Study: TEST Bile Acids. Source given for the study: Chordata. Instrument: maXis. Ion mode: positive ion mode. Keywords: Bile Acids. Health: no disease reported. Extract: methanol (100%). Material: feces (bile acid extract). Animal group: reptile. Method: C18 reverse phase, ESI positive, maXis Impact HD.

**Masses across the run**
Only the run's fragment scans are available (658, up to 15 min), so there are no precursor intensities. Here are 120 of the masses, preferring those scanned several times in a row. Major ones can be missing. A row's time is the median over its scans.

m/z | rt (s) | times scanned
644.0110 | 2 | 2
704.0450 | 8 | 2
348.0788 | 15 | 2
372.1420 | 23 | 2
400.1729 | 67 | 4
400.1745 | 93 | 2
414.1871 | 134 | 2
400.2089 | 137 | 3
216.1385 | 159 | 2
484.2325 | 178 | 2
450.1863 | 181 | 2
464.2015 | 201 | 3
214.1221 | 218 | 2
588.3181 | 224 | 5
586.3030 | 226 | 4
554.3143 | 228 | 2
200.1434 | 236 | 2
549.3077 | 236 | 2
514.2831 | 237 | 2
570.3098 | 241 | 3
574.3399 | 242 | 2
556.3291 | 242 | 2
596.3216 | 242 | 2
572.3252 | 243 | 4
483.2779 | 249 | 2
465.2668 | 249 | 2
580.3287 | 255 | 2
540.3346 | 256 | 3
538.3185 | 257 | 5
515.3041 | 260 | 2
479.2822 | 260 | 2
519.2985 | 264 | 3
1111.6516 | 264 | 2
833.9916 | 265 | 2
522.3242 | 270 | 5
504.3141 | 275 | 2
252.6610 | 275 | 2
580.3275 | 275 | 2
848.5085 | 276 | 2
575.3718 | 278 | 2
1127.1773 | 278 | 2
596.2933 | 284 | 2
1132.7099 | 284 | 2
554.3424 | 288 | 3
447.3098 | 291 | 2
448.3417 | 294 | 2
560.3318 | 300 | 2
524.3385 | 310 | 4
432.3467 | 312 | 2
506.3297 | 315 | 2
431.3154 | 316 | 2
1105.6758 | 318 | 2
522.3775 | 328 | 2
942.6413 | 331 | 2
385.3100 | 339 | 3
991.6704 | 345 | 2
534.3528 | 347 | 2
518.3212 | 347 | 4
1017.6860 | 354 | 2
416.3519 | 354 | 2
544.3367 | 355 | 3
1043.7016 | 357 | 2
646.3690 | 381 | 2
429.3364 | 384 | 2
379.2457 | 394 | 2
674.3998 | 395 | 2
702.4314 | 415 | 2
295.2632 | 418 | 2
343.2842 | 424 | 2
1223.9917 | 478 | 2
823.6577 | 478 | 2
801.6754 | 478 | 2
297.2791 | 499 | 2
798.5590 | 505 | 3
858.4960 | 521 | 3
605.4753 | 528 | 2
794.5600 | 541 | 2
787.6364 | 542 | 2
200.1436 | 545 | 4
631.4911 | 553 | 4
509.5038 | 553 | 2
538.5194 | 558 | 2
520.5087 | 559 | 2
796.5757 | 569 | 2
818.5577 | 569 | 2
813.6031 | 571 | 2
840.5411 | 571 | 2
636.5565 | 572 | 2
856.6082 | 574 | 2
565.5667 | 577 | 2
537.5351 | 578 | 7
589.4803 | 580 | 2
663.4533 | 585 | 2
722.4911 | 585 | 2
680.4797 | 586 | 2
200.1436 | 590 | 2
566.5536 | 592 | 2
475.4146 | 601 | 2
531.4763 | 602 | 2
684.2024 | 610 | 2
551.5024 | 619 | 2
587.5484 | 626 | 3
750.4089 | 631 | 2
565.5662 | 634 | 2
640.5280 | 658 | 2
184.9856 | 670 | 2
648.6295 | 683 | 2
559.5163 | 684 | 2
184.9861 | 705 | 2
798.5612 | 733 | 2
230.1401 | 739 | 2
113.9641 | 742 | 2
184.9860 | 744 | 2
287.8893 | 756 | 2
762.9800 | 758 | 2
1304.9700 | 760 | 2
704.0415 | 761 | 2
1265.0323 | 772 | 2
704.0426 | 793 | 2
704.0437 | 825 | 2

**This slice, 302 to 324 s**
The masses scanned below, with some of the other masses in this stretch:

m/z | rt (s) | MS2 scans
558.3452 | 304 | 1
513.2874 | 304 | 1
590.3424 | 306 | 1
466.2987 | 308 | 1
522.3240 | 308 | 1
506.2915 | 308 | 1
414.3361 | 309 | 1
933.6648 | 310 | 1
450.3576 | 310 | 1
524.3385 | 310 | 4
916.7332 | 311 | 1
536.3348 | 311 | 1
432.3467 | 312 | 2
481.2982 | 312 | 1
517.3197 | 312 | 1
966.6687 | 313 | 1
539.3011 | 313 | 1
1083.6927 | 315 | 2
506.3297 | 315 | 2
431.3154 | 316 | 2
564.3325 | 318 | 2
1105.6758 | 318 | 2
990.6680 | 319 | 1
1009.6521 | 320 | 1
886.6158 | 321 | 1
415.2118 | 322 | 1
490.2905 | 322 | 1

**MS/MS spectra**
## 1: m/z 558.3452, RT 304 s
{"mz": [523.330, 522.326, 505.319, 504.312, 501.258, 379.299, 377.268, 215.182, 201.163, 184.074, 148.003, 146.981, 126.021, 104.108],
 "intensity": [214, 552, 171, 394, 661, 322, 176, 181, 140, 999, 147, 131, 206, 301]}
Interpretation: Precursor loses 2 H2O to 522.326. No formula scored well. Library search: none.

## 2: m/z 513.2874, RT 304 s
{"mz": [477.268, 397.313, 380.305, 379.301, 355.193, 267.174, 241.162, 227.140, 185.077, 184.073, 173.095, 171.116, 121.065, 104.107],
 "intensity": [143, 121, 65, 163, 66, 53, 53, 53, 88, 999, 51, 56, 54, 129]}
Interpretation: Precursor loses 2 H2O to 477.268. Low-mass fragments fit 121.065 C8H9O+, 104.107 C5H14NO+. No formula scored well. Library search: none.

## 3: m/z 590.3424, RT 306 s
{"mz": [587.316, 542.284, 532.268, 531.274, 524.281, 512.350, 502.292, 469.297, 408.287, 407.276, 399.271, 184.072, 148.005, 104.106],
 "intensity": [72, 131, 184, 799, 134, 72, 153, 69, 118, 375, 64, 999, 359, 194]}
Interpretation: Ion formula probably C27H54NNaO9P+.

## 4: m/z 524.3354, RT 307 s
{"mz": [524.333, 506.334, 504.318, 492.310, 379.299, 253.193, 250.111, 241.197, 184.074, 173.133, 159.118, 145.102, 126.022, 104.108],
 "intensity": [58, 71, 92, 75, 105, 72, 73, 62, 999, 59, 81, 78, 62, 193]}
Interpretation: Ion formula probably C25H51NO8P+. Confidence 0.72.
Annotated peaks:
m/z 104.108 C5H14NO+
m/z 145.102 C11H13+
m/z 159.118 C12H15+
m/z 173.133 C13H17+
m/z 253.193 C12H30O3P+
m/z 492.310 C24H47NO7P+
m/z 524.333 C25H51NO8P+ (precursor)

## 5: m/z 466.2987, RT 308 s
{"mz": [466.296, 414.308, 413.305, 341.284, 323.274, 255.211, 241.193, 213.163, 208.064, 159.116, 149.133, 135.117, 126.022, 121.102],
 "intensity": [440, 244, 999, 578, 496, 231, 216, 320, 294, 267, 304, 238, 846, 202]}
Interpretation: Ion formula C26H44NO4S+; adduct and structure open. Confidence 1.00. Likely class: Steroids and steroid derivatives.
Annotated peaks:
m/z 121.102 C9H13+
m/z 126.022 C2H8NO3S+
m/z 135.117 C10H15+
m/z 149.133 C11H17+
m/z 159.116 C12H15+
m/z 208.064 C7H14NO4S+
m/z 255.211 C19H27+
m/z 323.274 C24H35+
m/z 341.284 C24H37O+
m/z 466.296 C26H44NO4S+ (precursor)

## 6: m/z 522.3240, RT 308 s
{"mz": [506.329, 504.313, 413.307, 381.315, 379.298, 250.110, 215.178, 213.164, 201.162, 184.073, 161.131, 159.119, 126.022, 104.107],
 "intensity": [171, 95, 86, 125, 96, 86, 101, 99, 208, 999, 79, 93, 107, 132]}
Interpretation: Low-mass fragments fit 104.107 C5H14NO+. No formula scored well. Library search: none.

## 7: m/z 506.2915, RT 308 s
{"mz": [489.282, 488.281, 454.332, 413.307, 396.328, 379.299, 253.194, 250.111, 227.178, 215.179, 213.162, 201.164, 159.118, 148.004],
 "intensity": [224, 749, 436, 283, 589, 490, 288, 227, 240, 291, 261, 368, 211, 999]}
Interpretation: Tentatively Taurolithocholic acid, CC(CCC(=O)NCCS(=O)(=O)O)C1CCC2C3CCC4CC(O)CCC4(C)C3CCC12C or a related isomer (C26H45NO5S, [M+Na]+). Confidence 0.58.
Annotated peaks:
m/z 148.004 C2H7NNaO3S+
m/z 201.164 C15H21+
m/z 215.179 C16H23+
m/z 250.111 C10H20NO4S+
m/z 413.307 C24H45O3S+
m/z 488.281 C26H43NNaO4S+
Ranked candidates for C26H45NO5S [M+Na]+:
0.28 Taurolithocholic acid, CC(CCC(=O)NCCS(=O)(=O)O)C1CCC2C3CCC4CC(O)CCC4(C)C3CCC12C
0.09 CC(CCC(=O)NCCS(=O)(=O)O)C1CCC2C3C(O)CC4CCCCC4(C)C3CCC12C
0.63 not listed

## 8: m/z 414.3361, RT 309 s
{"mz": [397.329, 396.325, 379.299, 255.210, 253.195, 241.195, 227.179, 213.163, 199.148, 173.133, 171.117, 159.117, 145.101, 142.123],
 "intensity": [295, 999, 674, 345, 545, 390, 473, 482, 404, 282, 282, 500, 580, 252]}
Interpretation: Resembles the [M+H-2H2O]+ spectrum of Anhydroscymnol (CC(CCC1OCC1CO)C1CCC2C3C(O)CC4CC(O)CCC4(C)C3CC(O)C12C, m/z 415.3207); the precursor differs by +HN -O. That gives C27H44NO2+. Probably O replaced by NH (such as acid to amide); the site is not known. Treat the relationship as a lead only.
Annotated peaks:
m/z 145.101 C11H13+
m/z 159.117 C12H15+
m/z 171.117 C13H15+
m/z 173.133 C13H17+
m/z 199.148 C15H19+
m/z 213.163 C16H21+
m/z 227.179 C17H23+
m/z 241.195 C18H25+
m/z 253.195 C19H25+
m/z 255.210 C19H27+
m/z 379.299 C27H39O+
m/z 396.325 C27H42NO+

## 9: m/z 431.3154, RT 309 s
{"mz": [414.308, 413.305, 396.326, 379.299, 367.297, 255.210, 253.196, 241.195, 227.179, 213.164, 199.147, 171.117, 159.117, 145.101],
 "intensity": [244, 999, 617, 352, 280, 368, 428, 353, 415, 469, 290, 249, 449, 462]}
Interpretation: Likely CC(CCCC(CO)C(=O)O)C1CCC2C3C(O)CC4CC(O)CCC4(C)C3CC(O)C12C or a close isomer (C27H46O6, [M+H-2H2O]+). Confidence 0.85. Likely class: Steroids and steroid derivatives.
Annotated peaks:
m/z 145.101 C11H13+
m/z 159.117 C12H15+
m/z 171.117 C13H15+
m/z 199.147 C15H19+
m/z 213.164 C16H21+
m/z 227.179 C17H23+
m/z 241.195 C18H25+
m/z 253.196 C19H25+
m/z 255.210 C19H27+
m/z 413.305 C27H41O3+
Ranked candidates for C27H46O6 [M+H-2H2O]+:
0.30 CC(CCCC(CO)C(=O)O)C1CCC2C3C(O)CC4CC(O)CCC4(C)C3CC(O)C12C
0.07 CC(CCC(O)C(C)C(=O)O)C1CCC2C3C(O)CC4CC(O)CCC4(C)C3CC(O)C12C
0.04 CC(CC(O)CC(C)C1CCC2C3C(O)CC4CC(O)CCC4(C)C3CC(O)C12C)C(=O)O
0.59 not listed

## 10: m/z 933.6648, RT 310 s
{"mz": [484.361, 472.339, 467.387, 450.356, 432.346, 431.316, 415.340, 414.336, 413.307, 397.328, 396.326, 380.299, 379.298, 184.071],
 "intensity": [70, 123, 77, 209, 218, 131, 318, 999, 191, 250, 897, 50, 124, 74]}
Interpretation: Ion formula probably C54H93O12+. A better scan would help confirm this. Confidence 0.87.
Annotated peaks:
m/z 413.307 C27H41O3+
m/z 431.316 C27H43O4+
Ranked candidates for C27H46O6 [2M+H]+:
0.28 CC(CCC(O)C(C)C(=O)O)C1CCC2C3C(O)CC4CC(O)CCC4(C)C3CC(O)C12C
0.06 CC(CCCC(C)(O)C(=O)O)C1CCC2C3C(O)CC4CC(O)CCC4(C)C3CC(O)C12C
0.05 CC(CCCC(CO)C(=O)O)C1CCC2C3C(O)CC4CC(O)CCC4(C)C3CC(O)C12C
0.03 CC(CCCC(C)C1C(O)CC2C3C(O)CC4CC(O)CCC4(C)C3CC(O)C21C)C(=O)O
0.58 not listed

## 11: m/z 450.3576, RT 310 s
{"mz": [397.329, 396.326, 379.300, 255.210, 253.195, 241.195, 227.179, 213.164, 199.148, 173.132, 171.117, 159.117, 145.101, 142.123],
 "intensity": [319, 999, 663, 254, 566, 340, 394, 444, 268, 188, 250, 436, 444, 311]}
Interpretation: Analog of Anhydroscymnol (CC(CCC1OCC1CO)C1CCC2C3C(O)CC4CC(O)CCC4(C)C3CC(O)C12C); mass difference -0.9840, +HN -O. That gives C27H47NO4 ([M+H]+). Suggests O replaced by NH (such as acid to amide). Treat the relationship as a lead only.
Annotated peaks:
m/z 145.101 C11H13+
m/z 159.117 C12H15+
m/z 171.117 C13H15+
m/z 173.132 C13H17+
m/z 199.148 C15H19+
m/z 213.164 C16H21+
m/z 227.179 C17H23+
m/z 379.300 C27H39O+
m/z 396.326 C27H42NO+

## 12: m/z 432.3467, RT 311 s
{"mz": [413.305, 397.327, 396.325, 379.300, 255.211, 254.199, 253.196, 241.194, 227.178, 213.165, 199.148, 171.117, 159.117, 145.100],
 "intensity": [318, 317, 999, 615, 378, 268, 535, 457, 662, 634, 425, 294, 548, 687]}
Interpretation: Elutes with scan 11, and together they fit one molecule, C27H47NO4, as [M+H]+ there and [M+H-H2O]+ here. The ion is then C27H46NO3+.

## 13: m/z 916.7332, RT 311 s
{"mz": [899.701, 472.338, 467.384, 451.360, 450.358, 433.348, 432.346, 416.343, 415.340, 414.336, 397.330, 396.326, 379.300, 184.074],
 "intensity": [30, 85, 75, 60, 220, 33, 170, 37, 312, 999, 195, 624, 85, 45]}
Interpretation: Elutes with scan 11, and the two masses fit one molecule, C27H47NO4, as [M+H]+ there and [2M+NH4]+ here. The ion is then C54H98N3O8+.
Annotated peaks:
m/z 379.300 C27H39O+
m/z 396.326 C27H42NO+
m/z 414.336 C27H44NO2+
m/z 450.358 C27H48NO4+
m/z 467.384 C27H51N2O4+
m/z 472.338 C24H46N3O6+

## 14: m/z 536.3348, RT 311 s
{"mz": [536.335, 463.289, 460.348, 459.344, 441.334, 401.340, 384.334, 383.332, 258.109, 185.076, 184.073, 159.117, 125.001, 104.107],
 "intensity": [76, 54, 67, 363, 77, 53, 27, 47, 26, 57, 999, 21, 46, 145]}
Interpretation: Probably PC 18:1, C26H50NO8P, as [M+H]+. Confidence 0.83.
Annotated peaks:
m/z 104.107 C5H14NO+
m/z 536.335 C26H51NO8P+ (precursor)

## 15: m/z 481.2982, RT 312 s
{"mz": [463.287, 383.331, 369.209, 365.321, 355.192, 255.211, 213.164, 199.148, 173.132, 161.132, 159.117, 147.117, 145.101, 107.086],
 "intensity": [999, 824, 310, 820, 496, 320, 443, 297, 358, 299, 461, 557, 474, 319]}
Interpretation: Level 3: related to the [M+H-2H2O]+ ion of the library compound, CC(CCCC(C)(O)COS(=O)(=O)O)C1CCC2C3C(O)CC4CC(O)CCC4(C)C3CC(O)C12C, with -O (-15.9949 Da). Ion formula C27H45O5S+. The scaffold is a hypothesis.
Annotated peaks:
m/z 107.086 C8H11+
m/z 145.101 C11H13+
m/z 147.117 C11H15+
m/z 159.117 C12H15+
m/z 161.132 C12H17+
m/z 173.132 C13H17+
m/z 199.148 C15H19+
m/z 213.164 C16H21+
m/z 255.211 C19H27+
m/z 383.331 C27H43O+
m/z 463.287 C27H43O4S+

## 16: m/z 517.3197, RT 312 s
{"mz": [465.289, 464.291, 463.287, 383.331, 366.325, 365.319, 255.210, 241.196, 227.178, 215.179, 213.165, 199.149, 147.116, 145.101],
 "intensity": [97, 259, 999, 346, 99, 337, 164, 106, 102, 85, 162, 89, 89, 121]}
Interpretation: C27H49O7S+; most likely C27H48O7S as [M+H]+. No structure assigned. Confidence 0.89. Likely class: Steroids and steroid derivatives.
Annotated peaks:
m/z 145.101 C11H13+
m/z 147.116 C11H15+
m/z 199.149 C15H19+
m/z 213.165 C16H21+
m/z 215.179 C16H23+
m/z 241.196 C18H25+
m/z 255.210 C19H27+
m/z 463.287 C27H43O4S+
Ranked candidates for C27H48O7S [M+H]+:
0.13 CC(CCCC(C)C1CCC2C3C(O)CC4CC(O)CCC4(C)C3CC(O)C12C)COS(=O)(=O)O (in silico)
0.87 not listed

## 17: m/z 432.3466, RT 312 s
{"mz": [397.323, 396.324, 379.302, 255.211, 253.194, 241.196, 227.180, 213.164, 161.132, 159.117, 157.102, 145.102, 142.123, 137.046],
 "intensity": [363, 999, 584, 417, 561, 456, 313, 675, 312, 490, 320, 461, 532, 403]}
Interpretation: Comes out with scan 11, and the two masses fit one molecule, C27H47NO4, as [M+H]+ there and [M+H-H2O]+ here. That would make the ion C27H46NO3+.

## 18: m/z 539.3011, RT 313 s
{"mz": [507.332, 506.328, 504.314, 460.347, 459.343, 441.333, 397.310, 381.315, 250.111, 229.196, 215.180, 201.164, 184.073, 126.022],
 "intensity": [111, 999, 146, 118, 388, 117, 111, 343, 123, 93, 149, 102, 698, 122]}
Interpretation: Comes out with scan 16, and the two masses fit one molecule, C27H48O7S, as [M+H]+ there and [M+Na]+ here. From this scan alone: No formula scored well. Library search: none.

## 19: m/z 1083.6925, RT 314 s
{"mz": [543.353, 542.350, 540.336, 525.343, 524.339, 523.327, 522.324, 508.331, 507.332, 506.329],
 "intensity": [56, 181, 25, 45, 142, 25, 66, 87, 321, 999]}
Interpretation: Ion formula C58H103N2O12S2+; adduct and structure open. Confidence 0.94.

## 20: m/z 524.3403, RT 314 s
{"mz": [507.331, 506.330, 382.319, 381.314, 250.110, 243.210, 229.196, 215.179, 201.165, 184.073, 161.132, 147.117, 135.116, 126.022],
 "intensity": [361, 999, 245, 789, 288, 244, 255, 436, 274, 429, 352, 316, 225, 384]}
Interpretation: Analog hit: Taurodeoxycholic acid | CC(CCC(=O)NCCS(=O)(=O)O)C1CCC2C3CCC4CC(O)CCC4(C)C3CC(O)C12C | [M+H-H2O]+ | delta +42.0470 | +C3H6. That gives C29H50NO5S+. The formula is firmer than the structure.
Annotated peaks:
m/z 126.022 C2H8NO3S+
m/z 135.116 C10H15+
m/z 147.117 C11H15+
m/z 161.132 C12H17+
m/z 215.179 C16H23+
m/z 229.196 C17H25+
m/z 250.110 C10H20NO4S+
m/z 381.314 C27H41O+
m/z 506.330 C29H48NO4S+

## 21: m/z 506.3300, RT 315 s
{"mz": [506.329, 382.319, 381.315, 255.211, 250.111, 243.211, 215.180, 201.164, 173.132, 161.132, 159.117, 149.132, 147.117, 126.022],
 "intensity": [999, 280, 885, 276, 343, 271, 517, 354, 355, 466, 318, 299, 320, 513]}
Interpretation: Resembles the [M+H-2H2O]+ spectrum of Taurodeoxycholic acid (CC(CCC(=O)NCCS(=O)(=O)O)C1CCC2C3CCC4CC(O)CCC4(C)C3CC(O)C12C, m/z 464.2829); the precursor differs by +C3H6. That gives C29H48NO4S+. The scaffold is a hypothesis.
Annotated peaks:
m/z 126.022 C2H8NO3S+
m/z 147.117 C11H15+
m/z 149.132 C11H17+
m/z 159.117 C12H15+
m/z 161.132 C12H17+
m/z 173.132 C13H17+
m/z 201.164 C15H21+
m/z 215.180 C16H23+
m/z 243.211 C18H27+
m/z 250.111 C10H20NO4S+
m/z 255.211 C19H27+
m/z 381.315 C27H41O+
m/z 506.329 C29H48NO4S+ (precursor)

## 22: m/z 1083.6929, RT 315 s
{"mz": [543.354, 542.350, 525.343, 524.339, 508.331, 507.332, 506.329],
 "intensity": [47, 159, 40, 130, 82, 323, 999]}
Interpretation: Ion formula C58H103N2O12S2+; adduct and structure open. Confidence 0.94. Likely class: Steroids and steroid derivatives.

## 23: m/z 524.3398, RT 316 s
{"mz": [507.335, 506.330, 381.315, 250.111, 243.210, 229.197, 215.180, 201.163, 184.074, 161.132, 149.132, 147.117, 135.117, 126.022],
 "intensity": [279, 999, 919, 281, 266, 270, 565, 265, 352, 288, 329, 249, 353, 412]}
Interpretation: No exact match. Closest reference: Taurodeoxycholic acid, CC(CCC(=O)NCCS(=O)(=O)O)C1CCC2C3CCC4CC(O)CCC4(C)C3CC(O)C12C ([M+H-H2O]+ 482.2935), shifted by +42.0470 (+C3H6). Ion formula C29H50NO5S+. Treat the relationship as a lead only.
Annotated peaks:
m/z 126.022 C2H8NO3S+
m/z 135.117 C10H15+
m/z 147.117 C11H15+
m/z 149.132 C11H17+
m/z 161.132 C12H17+
m/z 215.180 C16H23+
m/z 243.210 C18H27+
m/z 250.111 C10H20NO4S+
m/z 381.315 C27H41O+
m/z 506.330 C29H48NO4S+

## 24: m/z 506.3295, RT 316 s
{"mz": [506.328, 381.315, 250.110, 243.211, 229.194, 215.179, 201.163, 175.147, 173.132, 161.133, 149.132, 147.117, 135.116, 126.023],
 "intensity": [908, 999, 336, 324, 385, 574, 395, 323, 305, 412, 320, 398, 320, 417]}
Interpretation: C29H48NO4S+; most likely C29H51NO6S as [M+H-2H2O]+. No structure assigned. Confidence 0.91. Likely class: Steroids and steroid derivatives.
Annotated peaks:
m/z 126.023 C2H8NO3S+
m/z 135.116 C10H15+
m/z 147.117 C11H15+
m/z 149.132 C11H17+
m/z 161.133 C12H17+
m/z 173.132 C13H17+
m/z 175.147 C13H19+
m/z 201.163 C15H21+
m/z 215.179 C16H23+
m/z 243.211 C18H27+
m/z 381.315 C27H41O+
m/z 506.328 C29H48NO4S+ (precursor)
Ranked candidates for C29H51NO6S [M+H-2H2O]+:
0.48 3alpha,7alpha-dihydroxy-5beta-cholestan-26-oyl taurine, CC(CCCC(C)C1CCC2C3C(O)CC4CC(O)CCC4(C)C3CCC12C)C(=O)NCCS(=O)(=O)O
0.52 not listed

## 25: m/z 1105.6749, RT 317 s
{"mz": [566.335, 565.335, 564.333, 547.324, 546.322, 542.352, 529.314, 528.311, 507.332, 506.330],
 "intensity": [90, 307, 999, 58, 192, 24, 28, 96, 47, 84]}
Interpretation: Elutes with scan 24, and together they fit one molecule, C29H51NO6S, as [M+H-2H2O]+ there and [2M+Na]+ here. That would make the ion C58H102N2NaO12S2+.

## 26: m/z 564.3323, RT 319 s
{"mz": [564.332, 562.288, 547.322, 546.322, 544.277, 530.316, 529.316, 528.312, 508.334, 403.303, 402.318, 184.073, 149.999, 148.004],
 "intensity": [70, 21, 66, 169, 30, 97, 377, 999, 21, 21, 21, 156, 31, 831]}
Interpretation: C29H51NNaO6S+; most likely C29H51NO6S as [M+Na]+. No structure assigned. Confidence 0.98.
Annotated peaks:
m/z 546.322 C29H49NNaO5S+
m/z 564.332 C29H51NNaO6S+ (precursor)

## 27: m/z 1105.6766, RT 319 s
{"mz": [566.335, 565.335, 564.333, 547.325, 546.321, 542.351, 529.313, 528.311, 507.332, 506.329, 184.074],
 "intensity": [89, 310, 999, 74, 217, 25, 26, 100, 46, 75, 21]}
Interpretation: Comes out with scan 24, and the two masses fit one molecule, C29H51NO6S, as [M+H-2H2O]+ there and [2M+Na]+ here. The ion is then C58H102N2NaO12S2+.

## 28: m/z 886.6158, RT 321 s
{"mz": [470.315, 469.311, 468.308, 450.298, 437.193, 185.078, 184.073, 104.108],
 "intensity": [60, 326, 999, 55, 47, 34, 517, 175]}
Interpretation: Ion formula probably C48H89NO11P+. Confidence 0.61.
Annotated peaks:
m/z 104.108 C5H14NO+
m/z 437.193 C19H34O9P+
m/z 450.298 C22H45NO6P+
m/z 468.308 C22H47NO7P+

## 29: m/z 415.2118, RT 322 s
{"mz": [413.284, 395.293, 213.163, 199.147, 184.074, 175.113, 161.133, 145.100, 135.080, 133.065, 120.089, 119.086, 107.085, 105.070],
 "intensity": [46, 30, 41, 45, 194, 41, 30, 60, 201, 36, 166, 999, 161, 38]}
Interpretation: Ion formula probably C24H31O6+. Confidence 0.62.
Annotated peaks:
m/z 107.085 C8H11+
m/z 119.086 C9H11+
m/z 135.080 C9H11O+
m/z 213.163 C16H21+

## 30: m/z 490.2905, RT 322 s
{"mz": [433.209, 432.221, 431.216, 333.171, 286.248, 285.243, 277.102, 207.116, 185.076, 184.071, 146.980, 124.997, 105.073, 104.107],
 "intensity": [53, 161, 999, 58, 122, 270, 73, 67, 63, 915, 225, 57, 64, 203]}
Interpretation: Ion formula C22H46NNaO7P+; adduct and structure open. Confidence 1.00. Likely class: Glycerophospholipids.
Annotated peaks:
m/z 104.107 C5H14NO+
m/z 285.243 C17H33O3+
m/z 431.216 C19H37NaO7P+

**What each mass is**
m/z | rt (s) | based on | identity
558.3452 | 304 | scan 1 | no label
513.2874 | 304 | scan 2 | no label
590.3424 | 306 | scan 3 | tentatively C27H54NNaO9P+
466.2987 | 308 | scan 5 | C26H44NO4S+
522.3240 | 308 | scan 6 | no label
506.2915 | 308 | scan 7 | tentatively Taurolithocholic acid or an isomer, C26H45NO5S [M+Na]+
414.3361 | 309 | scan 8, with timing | probably [M+H-2H2O]+ of the molecule that gives 450.3576 (C27H47NO4)
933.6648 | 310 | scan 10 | tentatively C54H93O12+
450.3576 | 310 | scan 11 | probably C27H47NO4 [M+H]+
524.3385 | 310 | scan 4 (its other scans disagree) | tentatively C25H51NO8P+
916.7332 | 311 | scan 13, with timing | probably [2M+NH4]+ of the molecule that gives 450.3576 (C27H47NO4)
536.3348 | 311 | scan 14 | likely PC 18:1, C26H50NO8P [M+H]+
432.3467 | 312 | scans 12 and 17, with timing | probably [M+H-H2O]+ of the molecule that gives 450.3576 (C27H47NO4)
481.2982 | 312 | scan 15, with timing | probably [M+H-2H2O]+ of the molecule that gives 517.3197 (C27H48O7S)
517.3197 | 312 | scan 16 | probably C27H48O7S [M+H]+
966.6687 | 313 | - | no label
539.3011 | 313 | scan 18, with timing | probably [M+Na]+ of the molecule that gives 517.3197 (C27H48O7S)
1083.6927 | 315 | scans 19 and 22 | C58H103N2O12S2+
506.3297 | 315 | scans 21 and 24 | probably C29H51NO6S [M+H-2H2O]+
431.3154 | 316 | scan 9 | likely CC(CCCC(CO)C(=O)O)C1CCC2C3C(O)CC4CC(O)CCC4(C)C3CC(O)C12C or an isomer, C27H46O6 [M+H-2H2O]+
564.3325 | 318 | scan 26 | probably C29H51NO6S [M+Na]+
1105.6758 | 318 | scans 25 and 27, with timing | probably [2M+Na]+ of the molecule that gives 564.3325 (C29H51NO6S)
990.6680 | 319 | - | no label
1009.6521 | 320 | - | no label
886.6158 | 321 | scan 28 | tentatively C48H89NO11P+
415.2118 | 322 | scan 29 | tentatively C24H31O6+
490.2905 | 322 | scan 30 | C22H46NNaO7P+

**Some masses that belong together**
- At 310 s, 4 masses probably come from one molecule, C27H47NO4: 450.3576 [M+H]+, 432.3467 [M+H-H2O]+, 414.3361 [M+H-2H2O]+ and 916.7332 [2M+NH4]+.
- At 312 s, 3 masses probably come from one molecule, C27H48O7S: 517.3197 [M+H]+, 539.3011 [M+Na]+ and 481.2982 [M+H-2H2O]+.
- At 318 s, 2 masses probably come from one molecule, C29H51NO6S: 564.3325 [M+Na]+ and 1105.6758 [2M+Na]+.